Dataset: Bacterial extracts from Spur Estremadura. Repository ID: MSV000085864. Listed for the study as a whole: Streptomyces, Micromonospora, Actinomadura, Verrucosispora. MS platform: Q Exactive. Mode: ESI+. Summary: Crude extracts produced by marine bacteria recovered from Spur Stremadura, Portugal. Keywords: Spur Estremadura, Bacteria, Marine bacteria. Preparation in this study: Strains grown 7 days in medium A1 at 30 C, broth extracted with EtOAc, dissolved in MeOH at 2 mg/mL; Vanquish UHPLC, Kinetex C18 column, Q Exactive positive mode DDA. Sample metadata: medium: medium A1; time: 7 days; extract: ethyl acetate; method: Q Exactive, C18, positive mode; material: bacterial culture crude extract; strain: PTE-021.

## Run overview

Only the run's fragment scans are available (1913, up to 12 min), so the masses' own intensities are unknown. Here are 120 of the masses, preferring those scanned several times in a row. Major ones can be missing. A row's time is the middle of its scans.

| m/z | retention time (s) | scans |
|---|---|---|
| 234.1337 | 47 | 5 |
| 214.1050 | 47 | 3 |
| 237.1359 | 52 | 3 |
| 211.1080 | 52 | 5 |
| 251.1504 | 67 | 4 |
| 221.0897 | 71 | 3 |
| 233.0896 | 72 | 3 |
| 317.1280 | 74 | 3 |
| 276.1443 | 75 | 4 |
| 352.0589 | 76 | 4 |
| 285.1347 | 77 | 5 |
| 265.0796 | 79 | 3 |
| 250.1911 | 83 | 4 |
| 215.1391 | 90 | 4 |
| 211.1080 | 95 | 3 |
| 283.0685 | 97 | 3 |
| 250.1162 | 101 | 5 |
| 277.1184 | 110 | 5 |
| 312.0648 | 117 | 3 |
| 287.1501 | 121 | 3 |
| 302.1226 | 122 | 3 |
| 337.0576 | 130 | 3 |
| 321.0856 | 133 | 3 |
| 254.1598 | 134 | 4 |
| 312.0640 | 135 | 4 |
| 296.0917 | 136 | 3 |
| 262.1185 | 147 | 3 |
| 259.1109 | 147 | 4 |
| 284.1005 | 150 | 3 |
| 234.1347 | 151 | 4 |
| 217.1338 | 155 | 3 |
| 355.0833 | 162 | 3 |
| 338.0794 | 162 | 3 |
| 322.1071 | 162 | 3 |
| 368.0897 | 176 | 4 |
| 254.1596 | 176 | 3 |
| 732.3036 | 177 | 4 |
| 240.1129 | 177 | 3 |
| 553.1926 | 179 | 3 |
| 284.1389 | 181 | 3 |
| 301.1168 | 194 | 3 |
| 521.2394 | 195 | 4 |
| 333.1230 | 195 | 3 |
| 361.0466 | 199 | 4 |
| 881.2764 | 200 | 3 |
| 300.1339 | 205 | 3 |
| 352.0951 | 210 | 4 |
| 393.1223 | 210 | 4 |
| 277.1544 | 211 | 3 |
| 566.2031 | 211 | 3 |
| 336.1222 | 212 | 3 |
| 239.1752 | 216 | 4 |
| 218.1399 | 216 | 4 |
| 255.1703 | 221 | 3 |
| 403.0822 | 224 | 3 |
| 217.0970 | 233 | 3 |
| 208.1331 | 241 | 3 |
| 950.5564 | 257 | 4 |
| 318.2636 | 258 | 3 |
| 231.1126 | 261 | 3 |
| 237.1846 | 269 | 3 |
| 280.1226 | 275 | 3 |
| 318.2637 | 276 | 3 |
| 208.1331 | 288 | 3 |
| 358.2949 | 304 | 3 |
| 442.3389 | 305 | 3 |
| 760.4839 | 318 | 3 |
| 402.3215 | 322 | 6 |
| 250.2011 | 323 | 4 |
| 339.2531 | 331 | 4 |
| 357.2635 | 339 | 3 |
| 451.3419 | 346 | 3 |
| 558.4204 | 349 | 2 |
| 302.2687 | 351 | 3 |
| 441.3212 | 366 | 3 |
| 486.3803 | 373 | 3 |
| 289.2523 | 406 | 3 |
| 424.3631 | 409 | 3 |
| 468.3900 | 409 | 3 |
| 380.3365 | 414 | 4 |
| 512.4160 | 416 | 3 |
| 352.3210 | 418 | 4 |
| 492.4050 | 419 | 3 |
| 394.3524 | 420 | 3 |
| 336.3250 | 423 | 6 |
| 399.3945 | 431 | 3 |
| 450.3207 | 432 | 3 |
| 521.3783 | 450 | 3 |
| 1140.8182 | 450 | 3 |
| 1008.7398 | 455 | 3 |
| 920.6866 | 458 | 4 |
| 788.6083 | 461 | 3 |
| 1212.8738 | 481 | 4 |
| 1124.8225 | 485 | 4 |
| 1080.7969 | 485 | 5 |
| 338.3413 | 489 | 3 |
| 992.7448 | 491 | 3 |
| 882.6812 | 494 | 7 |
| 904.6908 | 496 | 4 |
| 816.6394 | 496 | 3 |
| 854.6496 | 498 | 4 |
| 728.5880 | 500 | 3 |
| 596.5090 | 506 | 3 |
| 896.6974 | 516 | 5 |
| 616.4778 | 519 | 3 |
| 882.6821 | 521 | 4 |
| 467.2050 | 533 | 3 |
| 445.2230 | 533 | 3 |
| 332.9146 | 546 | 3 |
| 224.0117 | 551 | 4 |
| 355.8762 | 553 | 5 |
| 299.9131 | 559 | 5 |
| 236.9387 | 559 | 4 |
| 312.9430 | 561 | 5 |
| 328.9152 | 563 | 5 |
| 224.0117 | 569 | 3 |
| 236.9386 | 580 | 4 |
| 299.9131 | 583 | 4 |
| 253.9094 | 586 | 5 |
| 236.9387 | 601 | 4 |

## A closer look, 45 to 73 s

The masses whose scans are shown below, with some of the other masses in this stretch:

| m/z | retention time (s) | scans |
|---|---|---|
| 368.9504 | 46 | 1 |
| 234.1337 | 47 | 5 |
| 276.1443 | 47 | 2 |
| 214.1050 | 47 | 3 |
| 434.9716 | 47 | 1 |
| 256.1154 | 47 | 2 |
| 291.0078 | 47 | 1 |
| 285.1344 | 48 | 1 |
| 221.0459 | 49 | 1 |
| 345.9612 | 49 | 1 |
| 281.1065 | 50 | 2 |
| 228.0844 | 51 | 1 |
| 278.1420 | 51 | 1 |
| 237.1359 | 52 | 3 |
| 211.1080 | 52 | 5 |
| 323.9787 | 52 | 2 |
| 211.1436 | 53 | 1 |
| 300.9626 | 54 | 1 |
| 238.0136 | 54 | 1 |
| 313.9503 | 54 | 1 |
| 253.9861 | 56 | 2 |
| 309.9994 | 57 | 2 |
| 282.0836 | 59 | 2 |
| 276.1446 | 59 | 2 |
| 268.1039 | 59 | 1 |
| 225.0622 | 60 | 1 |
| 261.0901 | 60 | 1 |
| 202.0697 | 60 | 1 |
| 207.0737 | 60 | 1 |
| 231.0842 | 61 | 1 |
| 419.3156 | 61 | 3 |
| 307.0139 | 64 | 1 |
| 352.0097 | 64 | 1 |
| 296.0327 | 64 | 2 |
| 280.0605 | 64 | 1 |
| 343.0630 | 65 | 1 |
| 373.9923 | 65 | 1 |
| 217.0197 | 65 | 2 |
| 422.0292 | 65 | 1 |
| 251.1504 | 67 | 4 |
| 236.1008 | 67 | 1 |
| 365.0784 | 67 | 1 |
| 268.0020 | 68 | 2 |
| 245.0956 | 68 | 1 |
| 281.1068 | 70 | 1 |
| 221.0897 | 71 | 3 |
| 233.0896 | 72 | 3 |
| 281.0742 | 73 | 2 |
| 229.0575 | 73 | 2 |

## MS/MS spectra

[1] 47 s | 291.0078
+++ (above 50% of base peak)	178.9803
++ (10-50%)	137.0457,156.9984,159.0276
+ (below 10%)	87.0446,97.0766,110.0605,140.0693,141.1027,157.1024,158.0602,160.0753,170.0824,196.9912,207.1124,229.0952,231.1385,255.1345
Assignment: Fragments with one fitting formula: 87.0446 C4H7O2+. Candidate ion formulas, none certain: C10H9ClN4NaOS+ 0.09.

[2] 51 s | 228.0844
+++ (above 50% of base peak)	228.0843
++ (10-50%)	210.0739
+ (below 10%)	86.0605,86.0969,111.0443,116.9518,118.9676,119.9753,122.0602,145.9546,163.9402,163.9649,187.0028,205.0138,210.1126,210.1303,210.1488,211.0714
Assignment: Ion formula probably C8H15NNaO5+.

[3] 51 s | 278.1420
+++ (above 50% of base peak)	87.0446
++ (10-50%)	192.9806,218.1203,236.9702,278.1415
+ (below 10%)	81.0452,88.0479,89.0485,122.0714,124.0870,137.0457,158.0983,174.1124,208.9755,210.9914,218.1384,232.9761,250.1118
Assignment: Ion formula probably C12H24NO4S+. Confidence 0.61.
Fragment ions:
87.0446 C4H7O2+
174.1124 C8H16NO3+
218.1203 C10H20NO2S+ (loss of C2H4O2)
218.1384 C10H20NO4+ (loss of C2H4S)
250.1118 C10H20NO4S+ (loss of C2H4)
278.1415 C12H24NO4S+ (precursor)

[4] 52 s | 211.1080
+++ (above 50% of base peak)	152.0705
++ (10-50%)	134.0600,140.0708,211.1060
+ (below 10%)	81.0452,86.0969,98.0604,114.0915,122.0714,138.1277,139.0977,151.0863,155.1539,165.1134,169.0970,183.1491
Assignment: [M+H]+ of C10H14N2O3; best candidate, uncertain: CC(=O)NCc1c(CO)cnc(C)c1O. Confidence 0.58.
Possible structures for C10H14N2O3 [M+H]+ (probability):
CC(=O)NCc1c(CO)cnc(C)c1O: 58%
CC(=O)NCc1c(C)cc(C)n(O)c1=O: 4%
not listed: 38%
Fragment ions:
81.0452 C4H5N2+
86.0969 C5H12N+
134.0600 C8H8NO+ (loss of C2H7NO2)
140.0708 C7H10NO2+ (loss of C3H5NO)
152.0705 C8H10NO2+ (loss of C2H5NO)
211.1060 C10H15N2O3+ (precursor)

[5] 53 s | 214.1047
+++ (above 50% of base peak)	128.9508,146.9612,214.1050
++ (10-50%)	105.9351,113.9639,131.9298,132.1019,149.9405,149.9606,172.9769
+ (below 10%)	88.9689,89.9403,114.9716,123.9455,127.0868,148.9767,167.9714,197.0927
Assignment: Ion formula probably C8H17NNaO4+. Some main peaks are unassigned, so the spectrum may be mixed.

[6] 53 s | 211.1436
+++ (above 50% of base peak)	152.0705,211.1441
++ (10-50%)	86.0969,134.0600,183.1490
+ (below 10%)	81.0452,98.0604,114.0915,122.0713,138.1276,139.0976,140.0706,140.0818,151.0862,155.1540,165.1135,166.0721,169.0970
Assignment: [M+H]+ of C11H18N2O2; a weak lead is Cyclo(proline-leucine), CC(C)CC1NC(=O)C2CCCN2C1=O or something close to it. Confidence 0.55. Class: Carboxylic acids and derivatives.
Possible structures for C11H18N2O2 [M+H]+ (probability):
Cyclo(proline-leucine), CC(C)CC1NC(=O)C2CCCN2C1=O: 35%
not listed: 65%
Fragment ions:
81.0452 C4H5N2+
86.0969 C5H12N+
114.0915 C6H12NO+ (loss of C5H7NO)
134.0600 C8H8NO+
138.1276 C9H16N+ (loss of C2H3NO2)
140.0706 C7H10NO2+ (loss of C4H9N)
152.0705 C8H10NO2+ (loss of C3H9N)
183.1490 C10H19N2O+ (loss of CO)
211.1441 C11H19N2O2+ (precursor)

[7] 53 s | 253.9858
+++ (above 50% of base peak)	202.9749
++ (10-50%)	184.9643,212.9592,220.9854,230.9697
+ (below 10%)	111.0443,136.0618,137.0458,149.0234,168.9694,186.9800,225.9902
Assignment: Reads as inorganic or metal-containing ion. Confidence 0.80.

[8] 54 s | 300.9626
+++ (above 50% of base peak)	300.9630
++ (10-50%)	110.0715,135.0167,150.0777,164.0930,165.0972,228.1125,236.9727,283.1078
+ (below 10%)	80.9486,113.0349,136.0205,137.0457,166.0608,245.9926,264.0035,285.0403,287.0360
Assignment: No annotation.

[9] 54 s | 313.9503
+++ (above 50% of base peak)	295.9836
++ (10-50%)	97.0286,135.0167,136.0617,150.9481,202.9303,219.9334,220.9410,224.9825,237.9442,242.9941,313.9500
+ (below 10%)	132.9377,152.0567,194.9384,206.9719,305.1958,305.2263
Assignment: Probably not a sample metabolite as such: iron adduct ion, FeC8H7N4O4Cl+. Confidence 0.60.

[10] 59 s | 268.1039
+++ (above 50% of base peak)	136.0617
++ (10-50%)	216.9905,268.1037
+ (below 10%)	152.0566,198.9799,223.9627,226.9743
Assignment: [M+H]+ of C10H13N5O4; a weak lead is Adenosine, Nc1ncnc2c1ncn2C1OC(CO)C(O)C1O or something close to it. Confidence 0.55. Class: Purine nucleosides. A better scan would help confirm this.
Possible structures for C10H13N5O4 [M+H]+ (probability):
Adenosine, Nc1ncnc2c1ncn2C1OC(CO)C(O)C1O: 24%
2-(hydroxymethyl)-5-(2-imino-1H-purin-9-yl)oxolane-3,4-diol, N=c1nc2c(c[nH]1)ncn2C1OC(CO)C(O)C1O: 3%
2-(6-aminopurin-9-yl)oxane-3,4,5-triol, Nc1ncnc2c1ncn2C1OCC(O)C(O)C1O: 3%
not listed: 70%
Fragment ions:
136.0617 C5H6N5+
268.1037 C10H14N5O4+ (precursor)

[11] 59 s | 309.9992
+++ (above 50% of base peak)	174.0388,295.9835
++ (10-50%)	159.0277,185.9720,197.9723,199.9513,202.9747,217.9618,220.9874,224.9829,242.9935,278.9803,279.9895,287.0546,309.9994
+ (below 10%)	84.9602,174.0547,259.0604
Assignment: Reads as inorganic or metal-containing ion. Confidence 0.80.

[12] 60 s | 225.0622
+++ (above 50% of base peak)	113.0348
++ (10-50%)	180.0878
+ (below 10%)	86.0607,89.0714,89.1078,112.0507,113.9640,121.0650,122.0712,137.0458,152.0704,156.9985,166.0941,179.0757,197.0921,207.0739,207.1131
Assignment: Ion formula probably C8H9N4O4+. Confidence 0.86.
Fragment ions:
113.0348 C4H5N2O2+

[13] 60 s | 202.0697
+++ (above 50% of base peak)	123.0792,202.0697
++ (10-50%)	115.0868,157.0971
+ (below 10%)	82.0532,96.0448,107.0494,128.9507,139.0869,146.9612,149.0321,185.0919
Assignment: Fragments with one fitting formula: 96.0448 C5H6NO+.

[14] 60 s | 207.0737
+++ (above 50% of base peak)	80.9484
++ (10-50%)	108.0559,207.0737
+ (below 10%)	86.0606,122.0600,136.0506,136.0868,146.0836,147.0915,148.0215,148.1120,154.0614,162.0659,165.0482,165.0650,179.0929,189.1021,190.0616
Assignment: Fragments with one fitting formula: 122.0600 C7H8NO+.

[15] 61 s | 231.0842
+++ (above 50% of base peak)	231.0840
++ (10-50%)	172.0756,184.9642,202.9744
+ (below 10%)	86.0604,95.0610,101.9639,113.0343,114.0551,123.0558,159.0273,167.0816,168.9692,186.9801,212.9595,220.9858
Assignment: Fragments with one fitting formula: 167.0816 C8H11N2O2+, 123.0558 C6H7N2O+, 114.0551 C5H8NO2+.

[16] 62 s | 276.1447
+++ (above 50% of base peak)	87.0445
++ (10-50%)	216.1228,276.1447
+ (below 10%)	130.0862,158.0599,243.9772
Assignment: Likely 2-[bis(2-acetyloxyethyl)amino]ethyl acetate, CC(=O)OCCN(CCOC(C)=O)CCOC(C)=O (C12H21NO6, [M+H]+). Confidence 0.76. Class: Carboxylic acids and derivatives.
Possible structures for C12H21NO6 [M+H]+ (probability):
2-[bis(2-acetyloxyethyl)amino]ethyl acetate, CC(=O)OCCN(CCOC(C)=O)CCOC(C)=O: 76%
not listed: 24%
Fragment ions:
87.0445 C4H7O2+ (*CCOC(C)=O)
216.1228 C10H18NO4+ (*CCN(CCOC(C)=O)CCOC(C)=O)
276.1447 C12H22NO6+ (precursor)

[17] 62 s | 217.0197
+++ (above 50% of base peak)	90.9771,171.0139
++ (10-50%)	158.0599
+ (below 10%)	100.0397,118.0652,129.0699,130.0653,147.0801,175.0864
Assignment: Losses from the precursor: CH2O2 to 171.0139.

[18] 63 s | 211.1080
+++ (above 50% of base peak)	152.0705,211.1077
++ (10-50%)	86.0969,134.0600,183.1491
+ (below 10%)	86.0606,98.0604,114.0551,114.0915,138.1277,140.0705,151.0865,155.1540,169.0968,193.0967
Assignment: Composition C10H15N2O3+; not identified further. Confidence 1.00.
Fragment ions:
86.0969 C5H12N+
98.0604 C5H8NO+
114.0915 C6H12NO+ (loss of C4H3NO2)
134.0600 C8H8NO+ (loss of C2H7NO2)
140.0705 C7H10NO2+ (loss of C3H5NO)
152.0705 C8H10NO2+ (loss of C2H5NO)
211.1077 C10H15N2O3+ (precursor)

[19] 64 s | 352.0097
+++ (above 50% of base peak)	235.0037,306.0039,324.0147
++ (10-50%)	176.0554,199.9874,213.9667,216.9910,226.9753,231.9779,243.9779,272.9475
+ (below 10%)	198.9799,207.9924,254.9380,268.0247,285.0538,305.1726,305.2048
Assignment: Losses from the precursor: CO to 324.0147, CH2O2 to 306.0039. Candidate ion formulas, none certain: C9H12N3O8P2+ 0.50; C11H12Cl2N3O6+ 0.23.

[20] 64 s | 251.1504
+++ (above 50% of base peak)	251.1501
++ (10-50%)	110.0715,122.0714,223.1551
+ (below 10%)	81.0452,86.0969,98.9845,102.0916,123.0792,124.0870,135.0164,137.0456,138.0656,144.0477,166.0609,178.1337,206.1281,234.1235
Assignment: Ion formula probably C12H19N4O2+. Confidence 0.51.
Possible structures for C12H18N4O2 [M+H]+ (probability):
CC(=CCCO)N(C=O)Cc1cnc(C)nc1N: 20%
Cyclo(histidyl-leucyl), CC(C)CC1NC(=O)C(Cc2cnc[nH]2)NC1=O: 12%
not listed: 68%
Fragment ions:
81.0452 C4H5N2+
86.0969 C5H12N+
102.0916 C5H12NO+
110.0715 C5H8N3+
122.0714 C6H8N3+
123.0792 C6H9N3+•
124.0870 C6H10N3+
166.0609 C7H8N3O2+ (loss of C5H11N)
178.1337 C10H16N3+ (loss of C2H3NO2)
206.1281 C11H16N3O+ (loss of CH3NO)
223.1551 C11H19N4O+ (loss of CO)
234.1235 C12H16N3O2+ (loss of NH3)
251.1501 C12H19N4O2+ (precursor)

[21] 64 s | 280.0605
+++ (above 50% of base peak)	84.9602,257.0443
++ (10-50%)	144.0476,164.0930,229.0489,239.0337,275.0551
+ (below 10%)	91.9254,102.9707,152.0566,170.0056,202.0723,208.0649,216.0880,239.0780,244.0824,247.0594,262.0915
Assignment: Probably not a sample metabolite as such: calcium adduct ion, CaC10H14N3O4+. Confidence 0.51.

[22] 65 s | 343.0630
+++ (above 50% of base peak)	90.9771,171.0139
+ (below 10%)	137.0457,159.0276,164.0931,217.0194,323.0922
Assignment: Candidate ion formulas, none certain: C12H16N4O4PS+ 0.11.

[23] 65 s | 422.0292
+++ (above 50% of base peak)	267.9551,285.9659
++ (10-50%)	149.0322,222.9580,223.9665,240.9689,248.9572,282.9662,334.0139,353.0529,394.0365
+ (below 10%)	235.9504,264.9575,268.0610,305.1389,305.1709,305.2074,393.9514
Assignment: Reads as inorganic or metal-containing ion. Confidence 0.80.

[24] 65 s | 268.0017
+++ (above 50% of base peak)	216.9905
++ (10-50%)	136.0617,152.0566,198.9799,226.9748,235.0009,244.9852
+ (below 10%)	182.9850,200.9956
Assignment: Ion formula probably C11H7ClNO5+.

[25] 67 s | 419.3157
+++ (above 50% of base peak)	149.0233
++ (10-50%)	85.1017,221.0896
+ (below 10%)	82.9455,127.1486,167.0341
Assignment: Likely formula C26H42O4 ([M+H]+, ion C26H43O4+). Confidence 0.98. Class: Benzene and substituted derivatives.
Fragment ions:
85.1017 C6H13+
149.0233 C8H5O3+

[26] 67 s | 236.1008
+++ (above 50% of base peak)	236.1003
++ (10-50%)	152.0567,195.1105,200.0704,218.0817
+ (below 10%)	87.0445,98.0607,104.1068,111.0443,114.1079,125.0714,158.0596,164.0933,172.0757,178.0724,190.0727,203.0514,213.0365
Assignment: Fragments with one fitting formula: 164.0933 C7H10N5+, 125.0714 C6H9N2O+, 111.0443 C6H7O2+, 104.1068 C5H14NO+, 98.0607 C5H8NO+, 87.0445 C4H7O2+.

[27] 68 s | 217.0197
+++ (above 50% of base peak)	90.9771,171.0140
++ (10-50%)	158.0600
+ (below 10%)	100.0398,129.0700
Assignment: Losses from the precursor: CH2O2 to 171.0140. Candidate ion formulas, none certain: C7H10N2O2PS+ 0.10.

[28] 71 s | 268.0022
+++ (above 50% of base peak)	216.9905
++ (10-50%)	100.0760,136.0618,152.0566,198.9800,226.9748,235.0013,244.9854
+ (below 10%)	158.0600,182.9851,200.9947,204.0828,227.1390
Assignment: Ion formula probably C11H7ClNO5+.

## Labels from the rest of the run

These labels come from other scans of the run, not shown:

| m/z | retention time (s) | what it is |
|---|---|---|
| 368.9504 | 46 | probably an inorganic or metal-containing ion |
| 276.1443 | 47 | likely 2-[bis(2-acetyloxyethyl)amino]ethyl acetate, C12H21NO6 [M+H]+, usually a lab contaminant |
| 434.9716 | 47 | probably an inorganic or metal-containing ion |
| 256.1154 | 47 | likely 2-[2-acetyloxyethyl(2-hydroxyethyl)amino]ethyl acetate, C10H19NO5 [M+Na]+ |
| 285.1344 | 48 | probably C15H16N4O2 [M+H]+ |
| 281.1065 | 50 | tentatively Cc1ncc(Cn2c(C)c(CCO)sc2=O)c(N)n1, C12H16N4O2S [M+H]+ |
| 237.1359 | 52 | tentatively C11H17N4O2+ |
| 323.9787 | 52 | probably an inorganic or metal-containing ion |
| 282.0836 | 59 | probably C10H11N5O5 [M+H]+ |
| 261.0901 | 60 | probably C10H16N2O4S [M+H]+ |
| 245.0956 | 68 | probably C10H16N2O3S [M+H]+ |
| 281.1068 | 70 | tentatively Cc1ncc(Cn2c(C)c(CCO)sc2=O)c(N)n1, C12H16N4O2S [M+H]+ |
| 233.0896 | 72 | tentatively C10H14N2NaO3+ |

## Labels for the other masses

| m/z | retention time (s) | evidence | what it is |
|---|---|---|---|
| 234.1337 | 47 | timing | probably [M+H]+ of the molecule that gives 256.1154 (C10H19NO5) |
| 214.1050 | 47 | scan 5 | tentatively C8H17NNaO4+ (the spectrum may be mixed) |
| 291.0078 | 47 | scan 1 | not assigned |
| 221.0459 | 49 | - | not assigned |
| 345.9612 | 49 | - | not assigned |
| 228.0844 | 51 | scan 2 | tentatively C8H15NNaO5+ |
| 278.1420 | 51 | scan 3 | tentatively C12H24NO4S+ |
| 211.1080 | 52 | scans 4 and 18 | tentatively CC(=O)NCc1c(CO)cnc(C)c1O, C10H14N2O3 [M+H]+ |
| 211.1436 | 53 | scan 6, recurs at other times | tentatively Cyclo(proline-leucine) or an isomer, C11H18N2O2 [M+H]+ (perhaps background, or a peak's tail) |
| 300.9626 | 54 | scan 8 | not assigned |
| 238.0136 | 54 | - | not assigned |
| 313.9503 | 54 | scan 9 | probably an iron adduct ion |
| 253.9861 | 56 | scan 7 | probably an inorganic or metal-containing ion |
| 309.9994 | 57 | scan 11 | probably an inorganic or metal-containing ion |
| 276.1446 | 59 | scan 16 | likely 2-[bis(2-acetyloxyethyl)amino]ethyl acetate, C12H21NO6 [M+H]+, usually a lab contaminant |
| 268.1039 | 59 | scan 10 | tentatively Adenosine or an isomer, C10H13N5O4 [M+H]+ |
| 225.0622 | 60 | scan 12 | tentatively C8H9N4O4+ |
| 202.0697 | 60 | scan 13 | not assigned |
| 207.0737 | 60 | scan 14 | not assigned |
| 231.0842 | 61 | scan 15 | not assigned |
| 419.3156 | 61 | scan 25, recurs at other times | probably C26H42O4 [M+H]+ (perhaps background, or a peak's tail) |
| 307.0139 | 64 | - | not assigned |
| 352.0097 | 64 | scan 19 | not assigned |
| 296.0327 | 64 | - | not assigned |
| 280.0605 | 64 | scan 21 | probably a calcium adduct ion |
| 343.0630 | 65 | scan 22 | not assigned |
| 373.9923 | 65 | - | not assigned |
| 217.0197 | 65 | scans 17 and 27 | not assigned |
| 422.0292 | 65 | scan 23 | probably an inorganic or metal-containing ion |
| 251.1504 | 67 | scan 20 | tentatively C12H19N4O2+ |
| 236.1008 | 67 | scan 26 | not assigned |
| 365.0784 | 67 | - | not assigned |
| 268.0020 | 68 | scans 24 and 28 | tentatively C11H7ClNO5+ |
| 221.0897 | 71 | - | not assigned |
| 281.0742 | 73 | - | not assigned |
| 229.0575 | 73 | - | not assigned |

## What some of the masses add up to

- At 47 s, 2 masses probably come from one molecule, likely 2-[2-acetyloxyethyl(2-hydroxyethyl)amino]ethyl acetate (C10H19NO5): 256.1154 [M+Na]+ and 234.1337 [M+H]+.